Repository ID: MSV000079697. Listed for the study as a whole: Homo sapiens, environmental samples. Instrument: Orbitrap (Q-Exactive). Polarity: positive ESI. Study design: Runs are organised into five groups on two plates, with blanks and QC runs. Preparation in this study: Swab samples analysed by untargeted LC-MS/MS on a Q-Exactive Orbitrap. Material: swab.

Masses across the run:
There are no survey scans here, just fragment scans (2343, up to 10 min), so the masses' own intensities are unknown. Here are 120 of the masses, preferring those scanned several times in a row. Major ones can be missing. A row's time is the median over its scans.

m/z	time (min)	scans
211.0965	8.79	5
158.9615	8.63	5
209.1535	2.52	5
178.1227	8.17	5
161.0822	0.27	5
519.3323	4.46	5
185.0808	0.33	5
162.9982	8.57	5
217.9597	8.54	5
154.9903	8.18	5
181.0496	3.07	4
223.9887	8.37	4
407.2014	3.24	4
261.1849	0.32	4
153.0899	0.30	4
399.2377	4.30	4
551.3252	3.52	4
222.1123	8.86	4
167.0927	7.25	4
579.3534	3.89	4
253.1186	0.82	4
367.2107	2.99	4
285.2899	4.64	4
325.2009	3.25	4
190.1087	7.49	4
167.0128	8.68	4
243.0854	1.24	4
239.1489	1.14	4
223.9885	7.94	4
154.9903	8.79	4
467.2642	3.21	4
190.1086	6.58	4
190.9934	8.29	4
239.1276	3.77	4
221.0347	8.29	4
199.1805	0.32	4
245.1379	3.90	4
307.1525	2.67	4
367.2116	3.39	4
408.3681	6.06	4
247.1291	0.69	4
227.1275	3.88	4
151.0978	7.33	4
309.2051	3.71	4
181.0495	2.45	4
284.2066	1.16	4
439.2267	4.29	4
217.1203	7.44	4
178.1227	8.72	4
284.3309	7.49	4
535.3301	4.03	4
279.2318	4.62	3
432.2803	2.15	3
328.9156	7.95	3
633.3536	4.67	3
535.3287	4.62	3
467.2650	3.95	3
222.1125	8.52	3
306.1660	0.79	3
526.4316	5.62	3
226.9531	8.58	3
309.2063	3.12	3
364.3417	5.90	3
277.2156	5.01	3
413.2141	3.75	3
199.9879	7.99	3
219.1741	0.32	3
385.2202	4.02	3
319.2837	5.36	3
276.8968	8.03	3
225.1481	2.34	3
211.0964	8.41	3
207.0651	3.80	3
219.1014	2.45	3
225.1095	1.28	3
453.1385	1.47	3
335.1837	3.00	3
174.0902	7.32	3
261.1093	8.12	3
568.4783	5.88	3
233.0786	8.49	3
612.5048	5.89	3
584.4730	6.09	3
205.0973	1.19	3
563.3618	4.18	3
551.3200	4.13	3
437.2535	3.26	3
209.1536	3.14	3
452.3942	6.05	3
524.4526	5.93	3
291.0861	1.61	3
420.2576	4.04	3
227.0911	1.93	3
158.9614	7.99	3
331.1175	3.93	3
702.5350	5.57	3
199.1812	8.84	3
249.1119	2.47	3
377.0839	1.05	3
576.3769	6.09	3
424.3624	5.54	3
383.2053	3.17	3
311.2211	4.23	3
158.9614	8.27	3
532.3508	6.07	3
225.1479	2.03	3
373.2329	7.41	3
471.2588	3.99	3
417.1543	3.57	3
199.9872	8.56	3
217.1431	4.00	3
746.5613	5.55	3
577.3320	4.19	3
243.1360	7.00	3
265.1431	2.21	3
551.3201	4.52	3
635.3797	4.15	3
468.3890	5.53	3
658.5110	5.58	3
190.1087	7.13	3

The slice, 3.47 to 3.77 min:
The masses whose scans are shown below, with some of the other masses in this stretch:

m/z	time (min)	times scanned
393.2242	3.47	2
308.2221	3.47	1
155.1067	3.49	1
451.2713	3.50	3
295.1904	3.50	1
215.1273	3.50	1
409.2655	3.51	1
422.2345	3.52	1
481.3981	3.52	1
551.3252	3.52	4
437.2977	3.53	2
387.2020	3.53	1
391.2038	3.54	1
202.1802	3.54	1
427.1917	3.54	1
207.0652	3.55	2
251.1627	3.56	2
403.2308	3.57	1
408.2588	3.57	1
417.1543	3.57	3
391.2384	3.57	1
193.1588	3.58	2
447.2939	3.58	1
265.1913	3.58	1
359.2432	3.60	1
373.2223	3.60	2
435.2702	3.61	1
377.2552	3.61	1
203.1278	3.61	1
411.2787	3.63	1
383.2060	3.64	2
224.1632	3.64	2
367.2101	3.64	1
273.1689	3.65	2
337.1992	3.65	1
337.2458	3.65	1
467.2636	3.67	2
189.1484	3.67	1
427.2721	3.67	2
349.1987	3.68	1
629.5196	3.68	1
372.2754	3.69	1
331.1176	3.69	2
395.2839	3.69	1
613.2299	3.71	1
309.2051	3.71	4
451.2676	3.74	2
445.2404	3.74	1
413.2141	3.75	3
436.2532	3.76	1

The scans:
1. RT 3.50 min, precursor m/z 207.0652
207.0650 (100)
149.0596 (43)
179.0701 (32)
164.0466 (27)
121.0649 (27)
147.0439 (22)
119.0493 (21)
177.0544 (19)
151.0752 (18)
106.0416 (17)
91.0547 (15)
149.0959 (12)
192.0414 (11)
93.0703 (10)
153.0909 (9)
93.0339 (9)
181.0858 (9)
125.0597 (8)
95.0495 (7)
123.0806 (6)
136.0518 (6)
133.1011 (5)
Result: Composition C11H11O4+; not identified further.
Annotated peaks: 207.0650: C11H11O4+ (precursor); 192.0414: C10H8O4+•; 179.0701: C10H11O3+ (loss of CO); 177.0544: C10H9O3+ (loss of CH2O); 164.0466: C9H8O3+•; 151.0752: C9H11O2+ (loss of C2O2); 149.0596: C9H9O2+ (loss of C2H2O2); 147.0439: C9H7O2+ (loss of C2H4O2); 136.0518: C8H8O2+•; 125.0597: C7H9O2+ (loss of C4H2O2); 121.0649: C8H9O+ (loss of C3H2O3); 119.0493: C8H7O+ (loss of C3H4O3); 106.0416: C7H6O+•; 95.0495: C6H7O+ (loss of C5H4O3); 93.0703: C7H9+ (loss of C4H2O4); 93.0339: C6H5O+ (loss of C5H6O3); 91.0547: C7H7+ (loss of C4H4O4)

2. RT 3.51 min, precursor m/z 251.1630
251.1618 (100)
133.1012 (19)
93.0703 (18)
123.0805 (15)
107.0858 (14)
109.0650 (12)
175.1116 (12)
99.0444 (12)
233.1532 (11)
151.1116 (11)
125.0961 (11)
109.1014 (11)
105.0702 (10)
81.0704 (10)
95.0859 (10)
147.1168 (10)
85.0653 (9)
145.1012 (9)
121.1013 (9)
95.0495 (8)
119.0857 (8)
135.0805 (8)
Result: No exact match. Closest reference: 5-hydroxyculmorin, CC1(C)C(O)CCC2(C)C3C(O)CC2(C)C(O)C31 ([M+H-2H2O]+ 219.1743), shifted by +31.9898 (+O2). Ion formula C15H23O3+. The link is tentative.
Annotated peaks: 251.1618: C15H23O3+ (precursor); 233.1532: C15H21O2+ (loss of H2O); 147.1168: C11H15+ (loss of C4H8O3); 145.1012: C11H13+ (loss of C4H10O3); 135.0805: C9H11O+ (loss of C6H12O2); 133.1012: C10H13+ (loss of C5H10O3); 125.0961: C8H13O+ (loss of C7H10O2); 121.1013: C9H13+ (loss of C6H10O3); 119.0857: C9H11+ (loss of C6H12O3); 109.1014: C8H13+ (loss of C7H10O3); 109.0650: C7H9O+ (loss of C8H14O2); 107.0858: C8H11+ (loss of C7H12O3); 105.0702: C8H9+ (loss of C7H14O3); 99.0444: C5H7O2+ (loss of C10H16O); 95.0859: C7H11+ (loss of C8H12O3); 93.0703: C7H9+ (loss of C8H14O3); 85.0653: C5H9O+ (loss of C10H14O2); 81.0704: C6H9+ (loss of C9H14O3)

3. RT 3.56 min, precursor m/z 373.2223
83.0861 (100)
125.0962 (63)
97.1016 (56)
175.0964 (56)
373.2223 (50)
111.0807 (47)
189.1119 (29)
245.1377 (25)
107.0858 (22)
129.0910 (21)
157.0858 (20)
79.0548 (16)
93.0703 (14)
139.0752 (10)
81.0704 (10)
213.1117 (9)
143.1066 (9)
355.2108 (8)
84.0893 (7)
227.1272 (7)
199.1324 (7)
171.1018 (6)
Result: Tentative composition C19H33O7+. This scan alone may not settle the call.
Annotated peaks: 373.2223: C19H33O7+ (precursor); 355.2108: C19H31O6+ (loss of H2O); 245.1377: C12H21O5+ (loss of C7H12O2); 227.1272: C12H19O4+ (loss of C7H14O3); 213.1117: C11H17O4+ (loss of C8H16O3); 199.1324: C11H19O3+ (loss of C8H14O4); 189.1119: C9H17O4+ (loss of C10H16O3); 175.0964: C8H15O4+ (loss of C11H18O3); 171.1018: C9H15O3+; 157.0858: C8H13O3+; 143.1066: C8H15O2+; 139.0752: C8H11O2+; 129.0910: C7H13O2+; 125.0962: C8H13O+; 111.0807: C7H11O+; 107.0858: C8H11+; 97.1016: C7H13+; 93.0703: C7H9+; 83.0861: C6H11+; 81.0704: C6H9+; 79.0548: C6H7+

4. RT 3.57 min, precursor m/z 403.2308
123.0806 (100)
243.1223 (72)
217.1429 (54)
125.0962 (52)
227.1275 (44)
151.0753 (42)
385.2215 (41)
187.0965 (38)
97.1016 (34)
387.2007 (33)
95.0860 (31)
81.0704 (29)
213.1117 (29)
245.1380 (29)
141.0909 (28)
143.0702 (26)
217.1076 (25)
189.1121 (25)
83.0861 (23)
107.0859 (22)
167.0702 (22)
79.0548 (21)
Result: Tentative composition C20H35O8+. This scan alone may not settle the call.
Annotated peaks: 387.2007: C19H31O8+ (loss of CH4); 385.2215: C20H33O7+ (loss of H2O); 245.1380: C12H21O5+ (loss of C8H14O3); 243.1223: C12H19O5+ (loss of C8H16O3); 227.1275: C12H19O4+ (loss of C8H16O4); 217.1429: C11H21O4+ (loss of C9H14O4); 217.1076: C10H17O5+ (loss of C10H18O3); 213.1117: C11H17O4+ (loss of C9H18O4); 189.1121: C9H17O4+; 187.0965: C9H15O4+; 167.0702: C9H11O3+; 151.0753: C9H11O2+; 143.0702: C7H11O3+; 141.0909: C8H13O2+; 125.0962: C8H13O+; 107.0859: C8H11+; 97.1016: C7H13+; 95.0860: C7H11+; 83.0861: C6H11+; 81.0704: C6H9+; 79.0548: C6H7+

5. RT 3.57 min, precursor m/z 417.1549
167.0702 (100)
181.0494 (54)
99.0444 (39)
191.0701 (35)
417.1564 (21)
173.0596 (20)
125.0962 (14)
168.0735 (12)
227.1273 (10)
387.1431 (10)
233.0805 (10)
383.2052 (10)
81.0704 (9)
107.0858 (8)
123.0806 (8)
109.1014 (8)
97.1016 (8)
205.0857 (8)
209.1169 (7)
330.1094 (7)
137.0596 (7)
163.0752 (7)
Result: Composition C22H25O8+; not identified further.
Annotated peaks: 417.1564: C22H25O8+ (precursor); 387.1431: C21H23O7+ (loss of CH2O); 233.0805: C13H13O4+ (loss of C9H12O4); 227.1273: C12H19O4+ (loss of C10H6O4); 209.1169: C12H17O3+; 205.0857: C12H13O3+; 191.0701: C11H11O3+; 181.0494: C9H9O4+; 173.0596: C11H9O2+; 167.0702: C9H11O3+; 163.0752: C10H11O2+; 137.0596: C8H9O2+; 125.0962: C8H13O+; 109.1014: C8H13+; 107.0858: C8H11+; 99.0444: C5H7O2+; 97.1016: C7H13+; 81.0704: C6H9+

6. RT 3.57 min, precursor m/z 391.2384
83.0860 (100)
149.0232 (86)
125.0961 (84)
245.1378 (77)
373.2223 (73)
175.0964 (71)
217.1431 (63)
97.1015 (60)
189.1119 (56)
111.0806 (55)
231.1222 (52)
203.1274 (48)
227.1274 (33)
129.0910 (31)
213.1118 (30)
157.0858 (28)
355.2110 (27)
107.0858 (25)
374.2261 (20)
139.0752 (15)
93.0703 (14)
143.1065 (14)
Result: Small ions: 111.0806 C7H11O+, 107.0858 C8H11+, 97.1015 C7H13+, 93.0703 C7H9+, 83.0860 C6H11+. Formula: undetermined. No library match.

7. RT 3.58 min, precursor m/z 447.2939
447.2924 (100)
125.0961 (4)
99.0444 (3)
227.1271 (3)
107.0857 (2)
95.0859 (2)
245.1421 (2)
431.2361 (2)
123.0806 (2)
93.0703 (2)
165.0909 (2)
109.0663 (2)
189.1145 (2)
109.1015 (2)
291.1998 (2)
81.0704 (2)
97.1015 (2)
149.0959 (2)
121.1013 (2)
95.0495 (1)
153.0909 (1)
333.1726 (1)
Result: Small ions: 121.1013 C9H13+, 109.1015 C8H13+, 107.0857 C8H11+, 99.0444 C5H7O2+, 97.1015 C7H13+, 95.0859 C7H11+, 95.0495 C6H7O+, 93.0703 C7H9+, 81.0704 C6H9+. Formula: undetermined. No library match.

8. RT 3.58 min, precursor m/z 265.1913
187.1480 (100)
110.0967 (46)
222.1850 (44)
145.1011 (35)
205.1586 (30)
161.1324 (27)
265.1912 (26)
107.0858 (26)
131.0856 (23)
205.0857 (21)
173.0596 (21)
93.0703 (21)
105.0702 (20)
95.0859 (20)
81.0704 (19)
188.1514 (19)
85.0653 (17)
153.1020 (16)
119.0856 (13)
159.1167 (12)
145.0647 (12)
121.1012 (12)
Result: Neutral losses: HNCO to 222.1850. Small ions: 161.1324 C12H17+, 159.1167 C12H15+, 145.1011 C11H13+, 131.0856 C10H11+, 121.1012 C9H13+, 119.0856 C9H11+, 110.0967 C7H12N+, 107.0858 C8H11+, 105.0702 C8H9+, 95.0859 C7H11+, 93.0703 C7H9+, 85.0653 C5H9O+, 81.0704 C6H9+. Tentative formulas, best first: C15H25N2O2+ 0.43. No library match.

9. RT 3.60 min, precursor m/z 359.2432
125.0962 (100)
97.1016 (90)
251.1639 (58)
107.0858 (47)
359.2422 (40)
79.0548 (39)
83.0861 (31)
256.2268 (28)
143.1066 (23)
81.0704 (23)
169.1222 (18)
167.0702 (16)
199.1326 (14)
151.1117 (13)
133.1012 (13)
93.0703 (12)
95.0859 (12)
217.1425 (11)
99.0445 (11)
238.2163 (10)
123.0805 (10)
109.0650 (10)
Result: Tentative formulas, best first: C19H35O6+ 0.58. The first would be C19H34O6 as [M+H]+. If C19H35O6+: fragment formulas: 217.1425 C11H21O4+, 199.1326 C11H19O3+, 169.1222 C10H17O2+, 167.0702 C9H11O3+, 151.1117 C10H15O+, 143.1066 C8H15O2+, 133.1012 C10H13+, 125.0962 C8H13O+, 109.0650 C7H9O+, 107.0858 C8H11+, 99.0445 C5H7O2+, 97.1016 C7H13+, 95.0859 C7H11+, 93.0703 C7H9+, 83.0861 C6H11+, 81.0704 C6H9+, 79.0548 C6H7+. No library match. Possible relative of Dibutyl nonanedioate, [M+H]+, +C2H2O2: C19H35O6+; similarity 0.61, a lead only.

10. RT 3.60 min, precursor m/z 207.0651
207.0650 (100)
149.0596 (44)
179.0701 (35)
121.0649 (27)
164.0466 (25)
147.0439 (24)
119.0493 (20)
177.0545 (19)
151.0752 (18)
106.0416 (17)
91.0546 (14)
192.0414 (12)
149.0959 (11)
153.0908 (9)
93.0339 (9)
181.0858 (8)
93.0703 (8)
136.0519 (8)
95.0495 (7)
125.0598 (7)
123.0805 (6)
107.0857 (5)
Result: Composition C11H11O4+; not identified further.
Annotated peaks: 207.0650: C11H11O4+ (precursor); 192.0414: C10H8O4+•; 179.0701: C10H11O3+ (loss of CO); 177.0545: C10H9O3+ (loss of CH2O); 164.0466: C9H8O3+•; 151.0752: C9H11O2+ (loss of C2O2); 149.0596: C9H9O2+ (loss of C2H2O2); 147.0439: C9H7O2+ (loss of C2H4O2); 136.0519: C8H8O2+•; 125.0598: C7H9O2+ (loss of C4H2O2); 121.0649: C8H9O+ (loss of C3H2O3); 119.0493: C8H7O+ (loss of C3H4O3); 107.0857: C8H11+ (loss of C3O4); 106.0416: C7H6O+•; 95.0495: C6H7O+ (loss of C5H4O3); 93.0703: C7H9+ (loss of C4H2O4); 93.0339: C6H5O+ (loss of C5H6O3); 91.0546: C7H7+ (loss of C4H4O4)

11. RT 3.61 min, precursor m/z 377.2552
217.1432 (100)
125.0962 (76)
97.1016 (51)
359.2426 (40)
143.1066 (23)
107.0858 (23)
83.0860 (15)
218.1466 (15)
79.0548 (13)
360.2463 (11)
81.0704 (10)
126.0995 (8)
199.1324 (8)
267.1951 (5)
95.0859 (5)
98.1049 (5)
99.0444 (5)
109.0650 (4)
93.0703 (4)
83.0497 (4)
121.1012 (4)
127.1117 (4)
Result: Tentative formulas, best first: C19H37O7+ 0.75; C20H33N4O3+ 0.09. The first would be C19H36O7 as [M+H]+. If C19H37O7+: fragments: 359.2426 C19H35O6+, 267.1951 C16H27O3+, 217.1432 C11H21O4+, 199.1324 C11H19O3+, 143.1066 C8H15O2+, 125.0962 C8H13O+, 109.0650 C7H9O+, 107.0858 C8H11+, 99.0444 C5H7O2+, 97.1016 C7H13+, 95.0859 C7H11+, 83.0860 C6H11+, 81.0704 C6H9+, 79.0548 C6H7+. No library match.

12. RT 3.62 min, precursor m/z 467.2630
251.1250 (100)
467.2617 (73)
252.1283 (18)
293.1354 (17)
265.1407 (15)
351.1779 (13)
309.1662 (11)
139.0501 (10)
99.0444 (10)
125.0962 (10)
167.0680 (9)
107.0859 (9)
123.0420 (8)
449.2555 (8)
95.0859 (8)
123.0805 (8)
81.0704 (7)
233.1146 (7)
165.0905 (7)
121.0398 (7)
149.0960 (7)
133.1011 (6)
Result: Tentative composition C25H39O8+. This scan alone may not settle the call. Some main peaks are unassigned, so the spectrum may be mixed.

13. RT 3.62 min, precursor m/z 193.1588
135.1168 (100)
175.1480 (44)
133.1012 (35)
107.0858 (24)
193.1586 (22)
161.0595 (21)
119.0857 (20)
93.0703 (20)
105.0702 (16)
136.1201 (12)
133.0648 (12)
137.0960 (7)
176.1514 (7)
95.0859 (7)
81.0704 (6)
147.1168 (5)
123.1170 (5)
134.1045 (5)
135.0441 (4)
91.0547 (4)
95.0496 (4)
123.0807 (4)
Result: C13H21O+; most likely C13H20O as [M+H]+. No structure assigned.
Ranked candidates for C13H20O [M+H]+: Ionone, CC(=O)C=CC1C(C)=CCCC1(C)C (10%); 1-(3-methyl-6-prop-1-en-2-ylcyclohex-2-en-1-yl)propan-2-one, C=C(C)C1CCC(C)=CC1CC(C)=O (5%); pseudoionone, CC(=O)C=CC=C(C)CCC=C(C)C (4%); none of these (81%)
Annotated peaks: 193.1586: C13H21O+ (precursor); 175.1480: C13H19+ (loss of H2O); 147.1168: C11H15+ (loss of C2H6O); 137.0960: C9H13O+ (loss of C4H8); 135.1168: C10H15+ (loss of C3H6O); 133.1012: C10H13+ (loss of C3H8O); 123.1170: C9H15+ (loss of C4H6O); 119.0857: C9H11+ (loss of C4H10O); 107.0858: C8H11+ (loss of C5H10O); 105.0702: C8H9+ (loss of C5H12O); 95.0859: C7H11+ (loss of C6H10O); 93.0703: C7H9+ (loss of C6H12O); 81.0704: C6H9+ (loss of C7H12O)

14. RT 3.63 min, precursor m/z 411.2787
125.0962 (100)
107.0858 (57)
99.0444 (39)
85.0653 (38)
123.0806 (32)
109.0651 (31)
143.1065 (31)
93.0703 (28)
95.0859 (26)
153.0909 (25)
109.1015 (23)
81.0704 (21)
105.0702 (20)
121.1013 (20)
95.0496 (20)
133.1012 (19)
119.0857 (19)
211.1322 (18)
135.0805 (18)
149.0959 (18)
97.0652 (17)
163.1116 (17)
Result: Small ions: 133.1012 C10H13+, 121.1013 C9H13+, 119.0857 C9H11+, 109.1015 C8H13+, 109.0651 C7H9O+, 107.0858 C8H11+, 105.0702 C8H9+, 99.0444 C5H7O2+, 97.0652 C6H9O+, 95.0859 C7H11+, 95.0496 C6H7O+, 93.0703 C7H9+, 85.0653 C5H9O+, 81.0704 C6H9+. Formula: undetermined. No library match.

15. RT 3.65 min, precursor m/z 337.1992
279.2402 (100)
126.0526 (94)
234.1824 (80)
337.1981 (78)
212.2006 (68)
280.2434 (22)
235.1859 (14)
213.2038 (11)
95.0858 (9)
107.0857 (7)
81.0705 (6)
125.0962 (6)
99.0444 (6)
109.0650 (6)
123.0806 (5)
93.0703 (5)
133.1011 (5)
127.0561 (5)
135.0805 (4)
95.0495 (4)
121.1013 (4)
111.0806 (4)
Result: Tentative composition C19H29O5+. This scan alone may not settle the call.

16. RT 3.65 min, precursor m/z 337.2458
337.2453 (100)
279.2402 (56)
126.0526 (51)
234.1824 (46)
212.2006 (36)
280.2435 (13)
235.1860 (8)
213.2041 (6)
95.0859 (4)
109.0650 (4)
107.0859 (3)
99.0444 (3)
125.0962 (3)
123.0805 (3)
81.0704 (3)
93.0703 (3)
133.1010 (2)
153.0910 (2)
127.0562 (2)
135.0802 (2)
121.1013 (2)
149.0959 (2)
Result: Small ions: 109.0650 C7H9O+, 107.0859 C8H11+, 99.0444 C5H7O2+, 95.0859 C7H11+, 81.0704 C6H9+. Formula: undetermined. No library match.

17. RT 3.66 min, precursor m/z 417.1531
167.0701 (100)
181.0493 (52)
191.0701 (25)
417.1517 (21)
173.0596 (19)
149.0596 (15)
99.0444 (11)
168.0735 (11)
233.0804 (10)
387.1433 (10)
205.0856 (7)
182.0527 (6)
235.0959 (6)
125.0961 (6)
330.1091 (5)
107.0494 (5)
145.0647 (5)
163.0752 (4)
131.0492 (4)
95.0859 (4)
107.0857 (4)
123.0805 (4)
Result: [M+H-H2O]+ of C22H26O9; best candidate, uncertain: Ciwujiatone, COc1cc(C(=O)C2COC(c3cc(OC)c(O)c(OC)c3)C2CO)cc(OC)c1O. Likely class: Furanoid lignans.
Ranked candidates for C22H26O9 [M+H-H2O]+: Ciwujiatone, COc1cc(C(=O)C2COC(c3cc(OC)c(O)c(OC)c3)C2CO)cc(OC)c1O (56%); COc1cc(C2OCC3C2COC3(O)c2cc(OC)c(O)c(OC)c2)cc(OC)c1O (in silico) (3%); none of these (41%)
Annotated peaks: 417.1517: C22H25O8+ (precursor); 387.1433: C21H23O7+ (loss of CH2O); 235.0959: C13H15O4+ (loss of C9H10O4); 233.0804: C13H13O4+ (loss of C9H12O4); 205.0856: C12H13O3+; 191.0701: C11H11O3+; 181.0493: C9H9O4+; 173.0596: C11H9O2+; 167.0701: C9H11O3+; 163.0752: C10H11O2+; 149.0596: C9H9O2+; 145.0647: C10H9O+; 131.0492: C9H7O+; 125.0961: C8H13O+; 107.0857: C8H11+; 107.0494: C7H7O+; 99.0444: C5H7O2+; 95.0859: C7H11+

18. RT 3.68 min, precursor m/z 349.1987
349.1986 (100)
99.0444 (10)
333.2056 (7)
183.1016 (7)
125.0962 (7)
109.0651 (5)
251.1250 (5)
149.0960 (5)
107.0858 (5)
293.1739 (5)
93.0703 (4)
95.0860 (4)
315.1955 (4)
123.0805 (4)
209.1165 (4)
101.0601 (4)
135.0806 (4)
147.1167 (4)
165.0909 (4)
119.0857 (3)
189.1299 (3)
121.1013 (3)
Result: Small ions: 147.1167 C11H15+, 135.0806 C9H11O+, 125.0962 C8H13O+, 121.1013 C9H13+, 119.0857 C9H11+, 109.0651 C7H9O+, 107.0858 C8H11+, 101.0601 C5H9O2+, 99.0444 C5H7O2+, 95.0860 C7H11+, 93.0703 C7H9+. Tentative formulas, best first: C20H29O5+ 0.32. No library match.

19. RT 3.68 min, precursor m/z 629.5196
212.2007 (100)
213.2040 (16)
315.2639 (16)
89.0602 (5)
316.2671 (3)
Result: Tentative composition C34H69N4O6+.
Annotated peaks: 315.2639: C17H35N2O3+; 212.2007: C13H26NO+

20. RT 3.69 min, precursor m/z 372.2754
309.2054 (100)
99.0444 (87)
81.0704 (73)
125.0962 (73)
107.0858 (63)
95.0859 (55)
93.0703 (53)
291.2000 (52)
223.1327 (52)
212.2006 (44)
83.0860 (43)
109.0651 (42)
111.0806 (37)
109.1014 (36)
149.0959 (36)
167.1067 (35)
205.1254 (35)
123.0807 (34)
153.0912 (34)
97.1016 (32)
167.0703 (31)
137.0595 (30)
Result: Tentative composition C20H38NO5+. This scan alone may not settle the call.
Annotated peaks: 309.2054: C18H29O4+; 212.2006: C13H26NO+ (loss of C7H12O4); 167.1067: C10H15O2+; 167.0703: C9H11O3+; 153.0912: C9H13O2+; 149.0959: C10H13O+; 137.0595: C8H9O2+; 125.0962: C8H13O+; 111.0806: C7H11O+; 109.1014: C8H13+; 109.0651: C7H9O+; 107.0858: C8H11+; 99.0444: C5H7O2+; 97.1016: C7H13+; 95.0859: C7H11+; 93.0703: C7H9+; 83.0860: C6H11+; 81.0704: C6H9+

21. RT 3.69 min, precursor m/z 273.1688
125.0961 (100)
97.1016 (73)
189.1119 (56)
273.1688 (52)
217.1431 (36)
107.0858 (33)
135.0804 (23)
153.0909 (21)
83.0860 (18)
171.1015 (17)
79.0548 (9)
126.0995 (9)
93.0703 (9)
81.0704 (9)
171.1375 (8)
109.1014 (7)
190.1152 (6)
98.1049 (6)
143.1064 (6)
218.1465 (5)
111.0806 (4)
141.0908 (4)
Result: C14H25O5+; most likely C14H24O5 as [M+H]+. No structure assigned.
Annotated peaks: 273.1688: C14H25O5+ (precursor); 217.1431: C11H21O4+ (loss of C3H4O); 189.1119: C9H17O4+ (loss of C5H8O); 171.1375: C10H19O2+ (loss of C4H6O3); 171.1015: C9H15O3+ (loss of C5H10O2); 153.0909: C9H13O2+ (loss of C5H12O3); 143.1064: C8H15O2+ (loss of C6H10O3); 135.0804: C9H11O+; 125.0961: C8H13O+ (loss of C6H12O4); 111.0806: C7H11O+ (loss of C7H14O4); 109.1014: C8H13+ (loss of C6H12O5); 107.0858: C8H11+ (loss of C6H14O5); 97.1016: C7H13+ (loss of C7H12O5); 93.0703: C7H9+ (loss of C7H16O5); 83.0860: C6H11+ (loss of C8H14O5); 81.0704: C6H9+ (loss of C8H16O5); 79.0548: C6H7+ (loss of C8H18O5)

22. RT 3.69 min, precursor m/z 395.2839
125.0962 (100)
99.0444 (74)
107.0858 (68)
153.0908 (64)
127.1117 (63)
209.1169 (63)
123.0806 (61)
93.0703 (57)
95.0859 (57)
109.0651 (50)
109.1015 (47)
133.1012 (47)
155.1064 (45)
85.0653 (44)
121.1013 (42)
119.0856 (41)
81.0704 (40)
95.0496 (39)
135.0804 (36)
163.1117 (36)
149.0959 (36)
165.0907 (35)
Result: Small ions: 133.1012 C10H13+, 125.0962 C8H13O+, 121.1013 C9H13+, 119.0856 C9H11+, 109.1015 C8H13+, 109.0651 C7H9O+, 107.0858 C8H11+, 99.0444 C5H7O2+, 95.0859 C7H11+, 95.0496 C6H7O+, 93.0703 C7H9+, 85.0653 C5H9O+, 81.0704 C6H9+. Formula: undetermined. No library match.

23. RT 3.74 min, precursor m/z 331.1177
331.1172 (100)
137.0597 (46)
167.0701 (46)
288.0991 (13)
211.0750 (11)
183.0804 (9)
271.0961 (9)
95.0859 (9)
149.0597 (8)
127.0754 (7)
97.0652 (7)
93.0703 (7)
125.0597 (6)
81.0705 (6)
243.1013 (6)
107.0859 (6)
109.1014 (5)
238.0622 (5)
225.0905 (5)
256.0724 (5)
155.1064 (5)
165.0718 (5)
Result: C18H19O6+; most likely C18H18O6 as [M+H]+. No structure assigned.
Annotated peaks: 331.1172: C18H19O6+ (precursor); 288.0991: C16H16O5+•; 271.0961: C16H15O4+ (loss of C2H4O2); 256.0724: C15H12O4+•; 243.1013: C15H15O3+ (loss of C3H4O3); 238.0622: C15H10O3+•; 225.0905: C15H13O2+ (loss of C3H6O4); 211.0750: C14H11O2+ (loss of C4H8O4); 183.0804: C13H11O+ (loss of C5H8O5); 167.0701: C9H11O3+ (loss of C9H8O3); 149.0597: C9H9O2+ (loss of C9H10O4); 137.0597: C8H9O2+ (loss of C10H10O4); 127.0754: C7H11O2+; 125.0597: C7H9O2+; 109.1014: C8H13+; 107.0859: C8H11+; 97.0652: C6H9O+; 95.0859: C7H11+; 93.0703: C7H9+; 81.0705: C6H9+

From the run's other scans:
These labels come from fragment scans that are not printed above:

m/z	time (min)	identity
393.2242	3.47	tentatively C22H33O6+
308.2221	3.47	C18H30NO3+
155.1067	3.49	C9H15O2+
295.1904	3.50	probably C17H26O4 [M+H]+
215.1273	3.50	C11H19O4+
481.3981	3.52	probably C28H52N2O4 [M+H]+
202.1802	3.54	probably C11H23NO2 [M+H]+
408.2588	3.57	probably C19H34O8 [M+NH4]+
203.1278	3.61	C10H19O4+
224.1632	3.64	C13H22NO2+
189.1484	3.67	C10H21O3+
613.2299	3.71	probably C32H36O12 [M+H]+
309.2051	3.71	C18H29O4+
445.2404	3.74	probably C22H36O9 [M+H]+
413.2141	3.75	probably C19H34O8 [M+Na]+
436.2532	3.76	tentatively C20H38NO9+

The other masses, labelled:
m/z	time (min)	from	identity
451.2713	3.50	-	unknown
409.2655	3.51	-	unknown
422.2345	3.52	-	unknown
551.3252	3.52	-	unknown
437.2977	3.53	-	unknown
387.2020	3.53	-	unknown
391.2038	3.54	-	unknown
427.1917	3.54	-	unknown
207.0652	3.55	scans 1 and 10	C11H11O4+
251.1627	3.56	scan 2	C15H23O3+
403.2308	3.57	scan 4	tentatively C20H35O8+
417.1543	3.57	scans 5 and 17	tentatively Ciwujiatone, C22H26O9 [M+H-H2O]+
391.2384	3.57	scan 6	unknown
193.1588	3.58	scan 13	probably C13H20O [M+H]+
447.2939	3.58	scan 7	unknown
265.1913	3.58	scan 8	unknown
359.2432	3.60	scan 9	unknown
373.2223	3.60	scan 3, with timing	probably [M+H-H2O]+ of the molecule that gives 408.2588 (C19H34O8)
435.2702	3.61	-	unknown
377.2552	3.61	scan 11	unknown
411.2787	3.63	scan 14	unknown
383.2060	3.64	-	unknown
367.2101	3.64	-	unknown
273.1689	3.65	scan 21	probably C14H24O5 [M+H]+
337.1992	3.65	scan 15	tentatively C19H29O5+
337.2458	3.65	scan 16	unknown
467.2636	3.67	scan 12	tentatively C25H39O8+ (the spectrum may be mixed)
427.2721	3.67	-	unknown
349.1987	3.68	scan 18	unknown
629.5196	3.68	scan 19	tentatively C34H69N4O6+
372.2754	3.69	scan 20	tentatively C20H38NO5+
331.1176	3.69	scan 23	probably C18H18O6 [M+H]+
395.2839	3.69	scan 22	unknown
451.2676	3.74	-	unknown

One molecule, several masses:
- At 3.57 min, 2 masses probably come from one molecule, C19H34O8: 408.2588 [M+NH4]+ and 373.2223 [M+H-H2O]+.